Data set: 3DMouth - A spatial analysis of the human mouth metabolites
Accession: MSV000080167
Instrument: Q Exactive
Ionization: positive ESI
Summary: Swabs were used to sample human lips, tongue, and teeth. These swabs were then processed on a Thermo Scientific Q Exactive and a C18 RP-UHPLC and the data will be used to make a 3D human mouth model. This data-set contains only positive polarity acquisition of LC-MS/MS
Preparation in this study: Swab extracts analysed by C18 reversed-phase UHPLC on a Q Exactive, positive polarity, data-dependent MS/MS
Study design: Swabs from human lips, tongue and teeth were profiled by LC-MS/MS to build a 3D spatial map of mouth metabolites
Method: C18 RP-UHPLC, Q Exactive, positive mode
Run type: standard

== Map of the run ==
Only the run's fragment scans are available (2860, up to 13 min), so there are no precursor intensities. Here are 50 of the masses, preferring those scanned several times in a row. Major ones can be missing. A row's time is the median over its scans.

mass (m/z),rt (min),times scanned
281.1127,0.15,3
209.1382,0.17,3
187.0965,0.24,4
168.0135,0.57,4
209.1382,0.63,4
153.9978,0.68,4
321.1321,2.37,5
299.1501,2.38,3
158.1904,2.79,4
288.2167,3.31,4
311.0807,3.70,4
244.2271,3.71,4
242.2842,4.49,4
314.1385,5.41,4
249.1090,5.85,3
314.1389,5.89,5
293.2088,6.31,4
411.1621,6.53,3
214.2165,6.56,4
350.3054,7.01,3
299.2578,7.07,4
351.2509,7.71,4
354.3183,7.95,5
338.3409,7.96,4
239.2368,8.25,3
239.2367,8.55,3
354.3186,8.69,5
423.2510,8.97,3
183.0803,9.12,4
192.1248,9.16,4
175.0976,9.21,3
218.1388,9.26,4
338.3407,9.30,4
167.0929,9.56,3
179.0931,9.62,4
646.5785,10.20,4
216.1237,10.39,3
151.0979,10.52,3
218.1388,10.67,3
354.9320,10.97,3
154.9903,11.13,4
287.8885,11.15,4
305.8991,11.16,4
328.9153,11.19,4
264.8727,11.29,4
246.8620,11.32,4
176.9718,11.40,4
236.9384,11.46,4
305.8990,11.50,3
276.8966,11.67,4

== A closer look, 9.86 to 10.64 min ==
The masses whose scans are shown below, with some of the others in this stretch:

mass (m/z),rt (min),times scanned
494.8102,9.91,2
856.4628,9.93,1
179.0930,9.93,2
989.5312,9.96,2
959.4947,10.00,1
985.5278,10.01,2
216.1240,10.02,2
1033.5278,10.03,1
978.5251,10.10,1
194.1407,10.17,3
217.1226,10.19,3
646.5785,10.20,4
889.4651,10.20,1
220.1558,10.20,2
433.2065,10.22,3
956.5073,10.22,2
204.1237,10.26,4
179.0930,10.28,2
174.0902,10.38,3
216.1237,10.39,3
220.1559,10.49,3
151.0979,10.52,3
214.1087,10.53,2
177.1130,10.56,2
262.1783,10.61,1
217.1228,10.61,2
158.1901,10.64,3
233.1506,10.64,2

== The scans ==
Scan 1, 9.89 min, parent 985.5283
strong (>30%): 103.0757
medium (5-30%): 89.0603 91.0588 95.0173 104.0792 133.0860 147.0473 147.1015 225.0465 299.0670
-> Low-mass fragments fit 89.0603 C4H9O2+. No formula scored well. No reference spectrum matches.

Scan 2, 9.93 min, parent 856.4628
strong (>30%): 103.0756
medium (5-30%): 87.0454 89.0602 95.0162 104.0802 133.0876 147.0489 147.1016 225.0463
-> Low-mass fragments fit 89.0602 C4H9O2+, 87.0454 C4H7O2+. No formula scored well. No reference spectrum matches.

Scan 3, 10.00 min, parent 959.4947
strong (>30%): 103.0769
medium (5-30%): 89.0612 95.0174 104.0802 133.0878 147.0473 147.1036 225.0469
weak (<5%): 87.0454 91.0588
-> Low-mass fragments fit 103.0769 C5H11O2+, 89.0612 C4H9O2+. No formula scored well. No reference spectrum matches.

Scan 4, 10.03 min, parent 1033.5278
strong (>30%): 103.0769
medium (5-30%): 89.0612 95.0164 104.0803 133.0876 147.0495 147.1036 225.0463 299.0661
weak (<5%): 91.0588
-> Low-mass fragments fit 103.0769 C5H11O2+, 89.0612 C4H9O2+. No formula scored well. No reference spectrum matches.

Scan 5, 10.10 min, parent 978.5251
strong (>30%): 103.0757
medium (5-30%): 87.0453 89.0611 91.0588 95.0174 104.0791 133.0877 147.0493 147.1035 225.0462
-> Low-mass fragments fit 89.0611 C4H9O2+, 87.0453 C4H7O2+. No formula scored well. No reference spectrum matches.

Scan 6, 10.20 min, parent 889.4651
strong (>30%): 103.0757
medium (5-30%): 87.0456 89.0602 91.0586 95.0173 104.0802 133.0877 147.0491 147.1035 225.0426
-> Low-mass fragments fit 89.0602 C4H9O2+, 87.0456 C4H7O2+. No formula scored well. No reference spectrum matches.

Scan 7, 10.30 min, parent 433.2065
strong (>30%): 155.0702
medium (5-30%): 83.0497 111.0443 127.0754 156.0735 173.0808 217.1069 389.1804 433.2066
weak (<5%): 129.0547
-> Tentatively 1,4,7,14,17,20-hexaoxacyclohexacosane-8,13,21,26-tetrone, O=C1CCCCC(=O)OCCOCCOC(=O)CCCCC(=O)OCCOCCO1 (C20H32O10, [M+H]+). Confidence 0.67. Class: Carboxylic acids and derivatives.
Structure candidates for C20H32O10 [M+H]+, most likely first:
  1,4,7,14,17,20-hexaoxacyclohexacosane-8,13,21,26-tetrone, O=C1CCCCC(=O)OCCOCCOC(=O)CCCCC(=O)OCCOCCO1 (67%)
  none of these (33%)
Annotated peaks:
  433.2066: C20H33O10+ (precursor)
  389.1804: C18H29O9+ (loss of C2H4O)
  217.1069: C10H17O5+
  173.0808: C8H13O4+
  155.0702: C8H11O3+
  129.0547: C6H9O3+
  127.0754: C7H11O2+
  111.0443: C6H7O2+
  83.0497: C5H7O+

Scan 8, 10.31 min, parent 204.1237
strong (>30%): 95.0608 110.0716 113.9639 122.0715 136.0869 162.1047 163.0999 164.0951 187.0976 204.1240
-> The ion is C10H14N5+. A better scan would help confirm this. Confidence 0.98.
Annotated peaks:
  204.1240: C10H14N5+ (precursor)
  187.0976: C10H11N4+ (loss of NH3)
  164.0951: C7H10N5+ (loss of C3H4)
  163.0999: C8H11N4+ (loss of C2H3N)
  162.1047: C9H12N3+ (loss of CH2N2)
  136.0869: C7H10N3+ (loss of C3H4N2)
  122.0715: C6H8N3+ (loss of C4H6N2)
  110.0716: C5H8N3+ (loss of C5H6N2)
  95.0608: C5H7N2+

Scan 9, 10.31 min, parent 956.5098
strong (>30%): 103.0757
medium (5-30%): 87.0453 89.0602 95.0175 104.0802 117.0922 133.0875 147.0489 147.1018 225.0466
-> Low-mass fragments fit 89.0602 C4H9O2+, 87.0453 C4H7O2+. Possible markers: 89.0602 (polyethylene glycol unit). No formula scored well. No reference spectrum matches.

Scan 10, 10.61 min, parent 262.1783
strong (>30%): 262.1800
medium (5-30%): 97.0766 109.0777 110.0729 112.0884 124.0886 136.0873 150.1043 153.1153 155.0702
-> Tentative composition C16H24NO2+. Confidence 0.81.

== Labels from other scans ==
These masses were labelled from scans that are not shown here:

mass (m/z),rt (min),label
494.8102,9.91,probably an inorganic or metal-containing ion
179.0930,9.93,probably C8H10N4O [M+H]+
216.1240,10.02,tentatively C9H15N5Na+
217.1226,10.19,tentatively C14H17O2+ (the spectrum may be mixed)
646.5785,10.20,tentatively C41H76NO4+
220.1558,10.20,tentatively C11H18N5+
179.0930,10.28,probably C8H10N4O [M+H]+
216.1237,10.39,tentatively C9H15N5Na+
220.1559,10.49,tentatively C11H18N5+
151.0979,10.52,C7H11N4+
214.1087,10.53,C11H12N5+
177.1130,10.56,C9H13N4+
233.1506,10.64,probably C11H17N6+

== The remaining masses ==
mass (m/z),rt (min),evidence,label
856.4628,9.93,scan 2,unknown
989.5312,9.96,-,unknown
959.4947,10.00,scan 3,unknown
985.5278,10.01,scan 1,unknown
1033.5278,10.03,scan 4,unknown
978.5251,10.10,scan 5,unknown
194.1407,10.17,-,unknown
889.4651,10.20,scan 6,unknown
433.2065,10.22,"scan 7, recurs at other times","tentatively 1,4,7,14,17,20-hexaoxacyclohexacosane-8,13,21,26-tetrone, C20H32O10 [M+H]+, usually a lab contaminant (perhaps background, or a peak's tail)"
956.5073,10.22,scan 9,unknown
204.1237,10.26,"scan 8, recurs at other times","probably C10H14N5+ (perhaps background, or a peak's tail)"
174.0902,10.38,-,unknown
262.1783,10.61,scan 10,tentatively C16H24NO2+
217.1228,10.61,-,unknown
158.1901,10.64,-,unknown